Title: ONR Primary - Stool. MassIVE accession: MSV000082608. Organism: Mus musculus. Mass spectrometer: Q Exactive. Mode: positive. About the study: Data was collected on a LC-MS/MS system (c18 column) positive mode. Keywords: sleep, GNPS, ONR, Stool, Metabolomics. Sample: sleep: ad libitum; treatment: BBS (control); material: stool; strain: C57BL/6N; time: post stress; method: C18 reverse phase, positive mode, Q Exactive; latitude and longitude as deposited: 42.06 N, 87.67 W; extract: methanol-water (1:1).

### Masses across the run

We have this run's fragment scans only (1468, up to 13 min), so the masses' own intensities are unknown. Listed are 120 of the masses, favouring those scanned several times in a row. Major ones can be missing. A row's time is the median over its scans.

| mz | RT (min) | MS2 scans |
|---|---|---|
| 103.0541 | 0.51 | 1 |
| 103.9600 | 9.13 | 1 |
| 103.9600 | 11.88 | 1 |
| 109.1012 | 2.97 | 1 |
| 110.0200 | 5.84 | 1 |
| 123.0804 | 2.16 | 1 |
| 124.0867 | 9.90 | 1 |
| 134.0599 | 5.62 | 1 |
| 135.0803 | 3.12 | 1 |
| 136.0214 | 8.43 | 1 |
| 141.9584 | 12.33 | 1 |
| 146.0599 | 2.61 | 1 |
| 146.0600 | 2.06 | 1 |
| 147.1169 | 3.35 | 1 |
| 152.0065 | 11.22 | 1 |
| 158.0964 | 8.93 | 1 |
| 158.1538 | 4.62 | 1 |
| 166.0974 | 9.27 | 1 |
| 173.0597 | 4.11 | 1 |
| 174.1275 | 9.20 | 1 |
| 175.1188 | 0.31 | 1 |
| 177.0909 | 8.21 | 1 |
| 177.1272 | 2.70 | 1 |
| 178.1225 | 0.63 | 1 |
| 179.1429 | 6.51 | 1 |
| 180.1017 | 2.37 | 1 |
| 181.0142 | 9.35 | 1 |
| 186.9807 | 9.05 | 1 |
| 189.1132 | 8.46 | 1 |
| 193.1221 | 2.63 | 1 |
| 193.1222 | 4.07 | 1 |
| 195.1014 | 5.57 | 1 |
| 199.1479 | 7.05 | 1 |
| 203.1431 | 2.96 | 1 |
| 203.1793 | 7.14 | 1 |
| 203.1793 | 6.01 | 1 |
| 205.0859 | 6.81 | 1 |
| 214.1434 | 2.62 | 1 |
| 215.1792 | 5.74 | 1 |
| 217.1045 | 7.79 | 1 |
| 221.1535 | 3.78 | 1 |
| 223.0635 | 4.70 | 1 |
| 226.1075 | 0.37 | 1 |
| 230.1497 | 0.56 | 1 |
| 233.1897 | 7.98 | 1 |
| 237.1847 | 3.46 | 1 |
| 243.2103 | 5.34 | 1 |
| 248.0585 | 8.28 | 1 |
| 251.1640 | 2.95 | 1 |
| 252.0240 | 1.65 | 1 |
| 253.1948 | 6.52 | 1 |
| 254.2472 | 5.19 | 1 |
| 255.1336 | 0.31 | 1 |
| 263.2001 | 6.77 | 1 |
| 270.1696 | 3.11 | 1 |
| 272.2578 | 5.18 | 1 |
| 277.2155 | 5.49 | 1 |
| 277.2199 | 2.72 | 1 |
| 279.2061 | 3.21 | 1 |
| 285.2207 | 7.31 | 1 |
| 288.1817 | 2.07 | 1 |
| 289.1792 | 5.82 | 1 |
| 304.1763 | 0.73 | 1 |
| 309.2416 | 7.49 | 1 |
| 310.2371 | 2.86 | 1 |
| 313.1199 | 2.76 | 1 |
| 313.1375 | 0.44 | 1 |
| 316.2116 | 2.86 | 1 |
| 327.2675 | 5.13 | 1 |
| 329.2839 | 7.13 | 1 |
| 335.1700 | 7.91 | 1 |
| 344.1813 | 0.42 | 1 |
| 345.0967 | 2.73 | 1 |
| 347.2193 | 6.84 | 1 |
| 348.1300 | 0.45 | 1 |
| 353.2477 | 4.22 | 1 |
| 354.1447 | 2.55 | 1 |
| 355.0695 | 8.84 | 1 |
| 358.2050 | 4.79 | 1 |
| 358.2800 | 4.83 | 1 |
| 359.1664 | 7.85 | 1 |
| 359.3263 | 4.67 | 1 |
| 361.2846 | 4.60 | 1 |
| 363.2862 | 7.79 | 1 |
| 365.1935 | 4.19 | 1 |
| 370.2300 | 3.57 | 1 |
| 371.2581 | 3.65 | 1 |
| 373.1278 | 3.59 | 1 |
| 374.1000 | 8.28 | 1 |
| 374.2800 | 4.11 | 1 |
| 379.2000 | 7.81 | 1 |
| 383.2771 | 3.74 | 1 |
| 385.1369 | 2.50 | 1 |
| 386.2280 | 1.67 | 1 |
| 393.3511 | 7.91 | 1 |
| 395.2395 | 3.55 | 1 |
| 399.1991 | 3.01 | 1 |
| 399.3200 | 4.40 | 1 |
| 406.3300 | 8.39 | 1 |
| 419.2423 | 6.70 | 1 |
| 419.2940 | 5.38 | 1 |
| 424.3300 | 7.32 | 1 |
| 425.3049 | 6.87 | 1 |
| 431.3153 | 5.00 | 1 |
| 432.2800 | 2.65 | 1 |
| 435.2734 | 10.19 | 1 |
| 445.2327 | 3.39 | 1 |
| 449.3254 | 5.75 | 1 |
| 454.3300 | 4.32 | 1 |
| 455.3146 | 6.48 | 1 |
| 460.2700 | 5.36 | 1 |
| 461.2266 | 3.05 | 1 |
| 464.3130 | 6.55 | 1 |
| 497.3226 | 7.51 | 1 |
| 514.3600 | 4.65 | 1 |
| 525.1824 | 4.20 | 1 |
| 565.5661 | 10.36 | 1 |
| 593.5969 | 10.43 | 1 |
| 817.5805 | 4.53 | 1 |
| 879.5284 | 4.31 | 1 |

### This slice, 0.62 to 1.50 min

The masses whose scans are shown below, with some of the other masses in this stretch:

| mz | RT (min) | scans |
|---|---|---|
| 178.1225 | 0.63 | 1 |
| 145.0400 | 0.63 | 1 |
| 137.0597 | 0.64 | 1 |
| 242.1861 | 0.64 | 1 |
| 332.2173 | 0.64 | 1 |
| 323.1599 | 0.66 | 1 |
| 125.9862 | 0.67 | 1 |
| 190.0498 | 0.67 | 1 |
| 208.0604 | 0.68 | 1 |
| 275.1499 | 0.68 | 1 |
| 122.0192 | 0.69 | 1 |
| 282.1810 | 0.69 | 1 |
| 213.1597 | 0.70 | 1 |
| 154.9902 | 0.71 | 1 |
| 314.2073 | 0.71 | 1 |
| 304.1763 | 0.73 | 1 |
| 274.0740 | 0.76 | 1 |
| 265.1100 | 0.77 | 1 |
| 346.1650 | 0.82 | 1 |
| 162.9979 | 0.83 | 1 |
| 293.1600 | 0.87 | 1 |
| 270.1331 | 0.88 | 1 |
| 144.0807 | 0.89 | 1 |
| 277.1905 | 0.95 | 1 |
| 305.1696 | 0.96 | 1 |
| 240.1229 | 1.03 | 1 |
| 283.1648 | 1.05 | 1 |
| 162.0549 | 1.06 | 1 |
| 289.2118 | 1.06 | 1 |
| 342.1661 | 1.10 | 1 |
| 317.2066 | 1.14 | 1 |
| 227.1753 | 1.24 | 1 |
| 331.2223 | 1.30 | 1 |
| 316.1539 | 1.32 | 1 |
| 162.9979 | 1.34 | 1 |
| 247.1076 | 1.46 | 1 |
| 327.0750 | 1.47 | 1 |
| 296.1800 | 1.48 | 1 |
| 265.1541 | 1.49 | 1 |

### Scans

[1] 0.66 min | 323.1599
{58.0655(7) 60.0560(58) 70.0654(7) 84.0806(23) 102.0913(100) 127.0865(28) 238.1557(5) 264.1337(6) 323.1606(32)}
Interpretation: Best ion formula, uncertain: C16H23N2O5+. This ion alone may not settle the call. Confidence 0.64.
Annotated peaks:
323.1606 = C16H23N2O5+ (precursor)
127.0865 = C6H11N2O+
102.0913 = C5H12NO+
84.0806 = C5H10N+
70.0654 = C4H8N+
58.0655 = C3H8N+

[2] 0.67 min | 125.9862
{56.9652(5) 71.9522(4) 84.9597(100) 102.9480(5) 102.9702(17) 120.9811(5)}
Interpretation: Probably not a sample metabolite as such: calcium adduct ion, CaC3H4NO2+. Confidence 0.65.

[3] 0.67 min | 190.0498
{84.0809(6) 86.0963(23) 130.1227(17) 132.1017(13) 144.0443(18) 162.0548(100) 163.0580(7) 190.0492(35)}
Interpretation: Tentatively Kynurenic acid, O=C(O)c1cc(=O)c2ccccc2[nH]1 (C10H7NO3, [M+H]+). Confidence 0.66. Likely class: Quinolines and derivatives.
Ranked candidates for C10H7NO3 [M+H]+:
0.66 Kynurenic acid, O=C(O)c1cc(=O)c2ccccc2[nH]1
0.05 8-hydroxy-2-quinolinecarboxylic acid, O=C(O)c1ccc2cccc(O)c2n1
0.03 3-Hydroxyquinoline-2-carboxylic acid, O=C(O)c1nc2ccccc2cc1O
0.26 something else
Annotated peaks:
190.0492 = C10H8NO3+ (precursor)
162.0548 = C9H8NO2+ (CO lost)
144.0443 = C9H6NO+ (CH2O2 lost)

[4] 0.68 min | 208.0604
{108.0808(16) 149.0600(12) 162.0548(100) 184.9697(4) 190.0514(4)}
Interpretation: Likely formula C10H9NO4 ([M+H]+, ion C10H10NO4+). Confidence 0.91.
Annotated peaks:
162.0548 = C9H8NO2+ (CH2O2 lost)
149.0600 = C9H9O2+ (CHNO2 lost)
108.0808 = C7H10N+ (C3O4 lost)

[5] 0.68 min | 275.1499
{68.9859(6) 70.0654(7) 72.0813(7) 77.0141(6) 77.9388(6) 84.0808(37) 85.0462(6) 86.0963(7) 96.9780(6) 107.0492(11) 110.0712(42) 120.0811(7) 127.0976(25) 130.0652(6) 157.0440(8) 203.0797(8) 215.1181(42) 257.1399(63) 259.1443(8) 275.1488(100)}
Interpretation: Composition C14H19N4O2+; not identified further. Confidence 0.97.
Annotated peaks:
275.1488 = C14H19N4O2+ (precursor)
257.1399 = C14H17N4O+ (H2O lost)
215.1181 = C13H15N2O+ (CH4N2O lost)
130.0652 = C9H8N+
127.0976 = C5H11N4+
120.0811 = C8H10N+
110.0712 = C5H8N3+
107.0492 = C7H7O+
86.0963 = C5H12N+
84.0808 = C5H10N+
77.0141 = C4HN2+
72.0813 = C4H10N+
70.0654 = C4H8N+

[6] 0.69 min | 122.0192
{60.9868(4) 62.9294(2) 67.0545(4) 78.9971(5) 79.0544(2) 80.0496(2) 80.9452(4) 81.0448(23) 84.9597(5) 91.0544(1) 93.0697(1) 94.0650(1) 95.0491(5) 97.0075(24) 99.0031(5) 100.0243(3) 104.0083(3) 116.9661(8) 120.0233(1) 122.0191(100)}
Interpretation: Neutral losses: H2O to 104.0083. No formula scored well. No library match.

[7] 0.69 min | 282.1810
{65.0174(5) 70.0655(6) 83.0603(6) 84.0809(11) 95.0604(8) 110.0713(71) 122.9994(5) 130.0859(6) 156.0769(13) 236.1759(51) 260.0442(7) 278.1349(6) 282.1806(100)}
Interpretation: Likely 3-(1H-imidazol-5-yl)-2-(octanoylamino)propanoic acid, CCCCCCCC(=O)NC(Cc1cnc[nH]1)C(=O)O or a close isomer (C14H23N3O3, [M+H]+). Confidence 0.79. Likely class: Carboxylic acids and derivatives.
Ranked candidates for C14H23N3O3 [M+H]+:
0.21 3-(1H-imidazol-5-yl)-2-(octanoylamino)propanoic acid, CCCCCCCC(=O)NC(Cc1cnc[nH]1)C(=O)O
0.79 something else
Annotated peaks:
282.1806 = C14H24N3O3+ (precursor)
236.1759 = C13H22N3O+ (CH2O2 lost)
156.0769 = C6H10N3O2+
130.0859 = C6H12NO2+
110.0713 = C5H8N3+
95.0604 = C5H7N2+
84.0809 = C5H10N+
83.0603 = C4H7N2+
70.0655 = C4H8N+

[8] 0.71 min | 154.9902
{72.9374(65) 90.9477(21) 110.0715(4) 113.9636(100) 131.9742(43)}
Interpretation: Reads as inorganic or metal-containing ion. Confidence 0.80.

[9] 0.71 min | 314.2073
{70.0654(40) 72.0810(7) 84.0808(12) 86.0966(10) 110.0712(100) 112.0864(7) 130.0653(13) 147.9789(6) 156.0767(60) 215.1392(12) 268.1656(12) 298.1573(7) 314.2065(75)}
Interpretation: Likely formula C15H27N3O4 ([M+H]+, ion C15H28N3O4+). This scan alone may not settle the call. Confidence 0.73.
Annotated peaks:
314.2065 = C15H28N3O4+ (precursor)
268.1656 = C13H22N3O3+ (C2H6O lost)
215.1392 = C10H19N2O3+ (C5H9NO lost)
156.0767 = C6H10N3O2+
130.0653 = C9H8N+
112.0864 = C5H10N3+
110.0712 = C5H8N3+
86.0966 = C5H12N+
84.0808 = C5H10N+
72.0810 = C4H10N+
70.0654 = C4H8N+

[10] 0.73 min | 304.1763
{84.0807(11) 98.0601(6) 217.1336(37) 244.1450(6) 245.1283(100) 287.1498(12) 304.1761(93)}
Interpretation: Likely N=C(N)NCCCC1NC(=O)C(Cc2ccccc2)NC1=O or a close isomer (C15H21N5O2, [M+H]+). Confidence 0.74. Likely class: Carboxylic acids and derivatives.
Annotated peaks:
304.1761 = C15H22N5O2+ (precursor)
287.1498 = C15H19N4O2+ (NH3 lost)
245.1283 = C14H17N2O2+ (CH5N3 lost)
244.1450 = C14H18N3O+ (CH4N2O lost)
217.1336 = C13H17N2O+ (C2H5N3O lost)
98.0601 = C5H8NO+
84.0807 = C5H10N+

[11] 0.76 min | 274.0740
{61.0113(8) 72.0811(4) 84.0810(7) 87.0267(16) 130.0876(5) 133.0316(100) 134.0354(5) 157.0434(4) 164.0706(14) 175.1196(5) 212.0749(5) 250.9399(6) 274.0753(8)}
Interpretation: Best ion formula, uncertain: C11H16NO5S+. Confidence 0.77.
Annotated peaks:
274.0753 = C11H16NO5S+ (precursor)
164.0706 = C9H10NO2+
133.0316 = C5H9O2S+
87.0267 = C4H7S+
84.0810 = C5H10N+
72.0811 = C4H10N+
61.0113 = C2H5S+

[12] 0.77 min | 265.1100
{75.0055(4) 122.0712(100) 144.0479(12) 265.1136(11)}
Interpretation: Composition C12H17N4OS+; not identified further. Confidence 1.00. Likely class: Diazines.
Annotated peaks:
265.1136 = C12H17N4OS+ (precursor)
144.0479 = C6H10NOS+
122.0712 = C6H8N3+

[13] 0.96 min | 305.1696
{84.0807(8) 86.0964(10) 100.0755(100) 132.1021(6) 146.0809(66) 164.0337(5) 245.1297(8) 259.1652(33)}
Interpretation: Likely formula C13H24N2O6 ([M+H]+, ion C13H25N2O6+). Confidence 0.98. Likely class: Carboxylic acids and derivatives.
Ranked candidates for C13H24N2O6 [M+H]+:
0.05 CCC(C)C(NC(=O)C(NC(C)C(=O)O)C(C)O)C(=O)O (in silico)
0.05 CCC(C)C(NC(=O)C(C)NC(C(=O)O)C(C)O)C(=O)O (in silico)
0.90 something else
Annotated peaks:
259.1652 = C12H23N2O4+ (CH2O2 lost)
164.0337 = C8H6NO3+
146.0809 = C6H12NO3+
132.1021 = C6H14NO2+
100.0755 = C5H10NO+
86.0964 = C5H12N+
84.0807 = C5H10N+

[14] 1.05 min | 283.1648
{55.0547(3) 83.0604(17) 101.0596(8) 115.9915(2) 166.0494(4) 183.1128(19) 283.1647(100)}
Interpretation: Best ion formula, uncertain: C14H23N2O4+. Confidence 0.62.
Ranked candidates for C14H23N2O4 [M]+:
0.16 Cc1n(CCCCC(=O)O)cc[n+]1CCCCC(=O)O (in silico)
0.84 something else
Annotated peaks:
283.1647 = C14H23N2O4+ (precursor)
183.1128 = C9H15N2O2+
166.0494 = C8H8NO3+
101.0596 = C5H9O2+
83.0604 = C4H7N2+
55.0547 = C4H7+

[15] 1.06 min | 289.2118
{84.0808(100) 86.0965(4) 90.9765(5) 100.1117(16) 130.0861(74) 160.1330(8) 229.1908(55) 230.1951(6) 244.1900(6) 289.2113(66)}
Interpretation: Likely formula C14H28N2O4 ([M+H]+, ion C14H29N2O4+). Confidence 0.96. Likely class: Carboxylic acids and derivatives.
Annotated peaks:
289.2113 = C14H29N2O4+ (precursor)
244.1900 = C13H26NO3+ (CH3NO lost)
229.1908 = C12H25N2O2+ (C2H4O2 lost)
160.1330 = C8H18NO2+
130.0861 = C6H12NO2+
100.1117 = C6H14N+
86.0965 = C5H12N+
84.0808 = C5H10N+

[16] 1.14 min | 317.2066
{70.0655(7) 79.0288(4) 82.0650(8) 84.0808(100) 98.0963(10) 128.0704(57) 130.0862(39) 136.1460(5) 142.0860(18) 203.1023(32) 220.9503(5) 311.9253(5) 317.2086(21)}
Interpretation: Likely formula C15H28N2O5 ([M+H]+, ion C15H29N2O5+). Confidence 0.88. Likely class: Carboxylic acids and derivatives.
Annotated peaks:
317.2086 = C15H29N2O5+ (precursor)
203.1023 = C8H15N2O4+
142.0860 = C7H12NO2+
130.0862 = C6H12NO2+
128.0704 = C6H10NO2+
98.0963 = C6H12N+
84.0808 = C5H10N+
82.0650 = C5H8N+
79.0288 = C4H3N2+
70.0655 = C4H8N+

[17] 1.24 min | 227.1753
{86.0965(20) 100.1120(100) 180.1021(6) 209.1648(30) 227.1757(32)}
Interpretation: Composition C12H23N2O2+; not identified further. Confidence 1.00.
Annotated peaks:
227.1757 = C12H23N2O2+ (precursor)
209.1648 = C12H21N2O+ (H2O lost)
100.1120 = C6H14N+
86.0965 = C5H12N+

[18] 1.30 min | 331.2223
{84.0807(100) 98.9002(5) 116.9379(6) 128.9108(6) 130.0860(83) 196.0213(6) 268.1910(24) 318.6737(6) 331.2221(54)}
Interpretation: Likely formula C16H30N2O5 ([M+H]+, ion C16H31N2O5+). Confidence 0.95. Likely class: Carboxylic acids and derivatives.
Ranked candidates for C16H30N2O5 [M+H]+:
0.12 NC(CCCCNC(=O)CCCCCCCCC(=O)O)C(=O)O (in silico)
0.07 NCCCCC(NC(=O)CCCCCCCCC(=O)O)C(=O)O (in silico)
0.81 something else
Annotated peaks:
331.2221 = C16H31N2O5+ (precursor)
268.1910 = C15H26NO3+ (CH5NO2 lost)
130.0860 = C6H12NO2+
84.0807 = C5H10N+

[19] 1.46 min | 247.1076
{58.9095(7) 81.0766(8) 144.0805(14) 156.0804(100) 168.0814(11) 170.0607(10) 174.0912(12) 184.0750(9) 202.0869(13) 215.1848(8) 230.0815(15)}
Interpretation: Likely formula C13H14N2O3 ([M+H]+, ion C13H15N2O3+). Confidence 0.96.
Ranked candidates for C13H14N2O3 [M+H]+:
0.36 O=C(O)C1Cc2c([nH]c3ccccc23)C(CO)N1
0.04 N-Acetyltryptophan, CC(=O)NC(Cc1c[nH]c2ccccc12)C(=O)O
0.60 something else
Annotated peaks:
230.0815 = C13H12NO3+ (NH3 lost)
202.0869 = C12H12NO2+ (CH3NO lost)
184.0750 = C12H10NO+ (CH5NO2 lost)
174.0912 = C11H12NO+ (C2H3NO2 lost)
170.0607 = C11H8NO+ (C2H7NO2 lost)
168.0814 = C12H10N+ (CH5NO3 lost)
156.0804 = C11H10N+ (C2H5NO3 lost)
144.0805 = C10H10N+

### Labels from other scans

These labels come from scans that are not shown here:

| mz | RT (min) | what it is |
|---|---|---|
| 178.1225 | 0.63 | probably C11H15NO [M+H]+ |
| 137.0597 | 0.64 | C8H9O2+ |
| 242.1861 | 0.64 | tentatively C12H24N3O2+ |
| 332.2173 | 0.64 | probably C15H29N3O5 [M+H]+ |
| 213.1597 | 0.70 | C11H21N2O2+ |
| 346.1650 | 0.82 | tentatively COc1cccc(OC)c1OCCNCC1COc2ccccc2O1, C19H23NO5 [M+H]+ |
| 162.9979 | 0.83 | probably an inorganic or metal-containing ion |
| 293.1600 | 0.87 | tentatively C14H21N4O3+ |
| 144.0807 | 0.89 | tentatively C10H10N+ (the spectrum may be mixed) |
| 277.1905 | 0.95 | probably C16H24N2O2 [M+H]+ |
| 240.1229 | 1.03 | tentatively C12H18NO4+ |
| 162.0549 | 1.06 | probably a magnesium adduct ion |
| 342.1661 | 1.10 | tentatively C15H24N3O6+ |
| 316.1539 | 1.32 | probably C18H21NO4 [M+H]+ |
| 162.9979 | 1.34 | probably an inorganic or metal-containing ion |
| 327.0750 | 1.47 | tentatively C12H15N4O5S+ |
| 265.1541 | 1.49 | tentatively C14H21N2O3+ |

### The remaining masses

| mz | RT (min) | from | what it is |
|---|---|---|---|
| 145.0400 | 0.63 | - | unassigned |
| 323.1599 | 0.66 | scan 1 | tentatively C16H23N2O5+ |
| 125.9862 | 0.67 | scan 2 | probably a calcium adduct ion |
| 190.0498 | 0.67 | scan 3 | tentatively Kynurenic acid, C10H7NO3 [M+H]+ |
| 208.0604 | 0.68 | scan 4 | probably C10H9NO4 [M+H]+ |
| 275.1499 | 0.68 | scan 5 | C14H19N4O2+ |
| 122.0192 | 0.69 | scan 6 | unassigned |
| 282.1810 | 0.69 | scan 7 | likely 3-(1H-imidazol-5-yl)-2-(octanoylamino)propanoic acid or an isomer, C14H23N3O3 [M+H]+ |
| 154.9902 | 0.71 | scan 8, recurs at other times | probably an inorganic or metal-containing ion (perhaps background, or a peak's tail) |
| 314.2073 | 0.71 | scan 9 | probably C15H27N3O4 [M+H]+ |
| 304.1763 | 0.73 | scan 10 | likely N=C(N)NCCCC1NC(=O)C(Cc2ccccc2)NC1=O or an isomer, C15H21N5O2 [M+H]+ |
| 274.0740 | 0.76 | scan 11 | tentatively C11H16NO5S+ |
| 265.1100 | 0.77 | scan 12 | C12H17N4OS+ |
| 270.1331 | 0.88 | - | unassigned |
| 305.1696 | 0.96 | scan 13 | probably C13H24N2O6 [M+H]+ |
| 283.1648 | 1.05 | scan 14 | tentatively C14H23N2O4+ |
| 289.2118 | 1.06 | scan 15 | probably C14H28N2O4 [M+H]+ |
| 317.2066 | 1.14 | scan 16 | probably C15H28N2O5 [M+H]+ |
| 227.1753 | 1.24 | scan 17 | C12H23N2O2+ |
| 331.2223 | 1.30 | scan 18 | probably C16H30N2O5 [M+H]+ |
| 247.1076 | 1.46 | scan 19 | probably C13H14N2O3 [M+H]+ |
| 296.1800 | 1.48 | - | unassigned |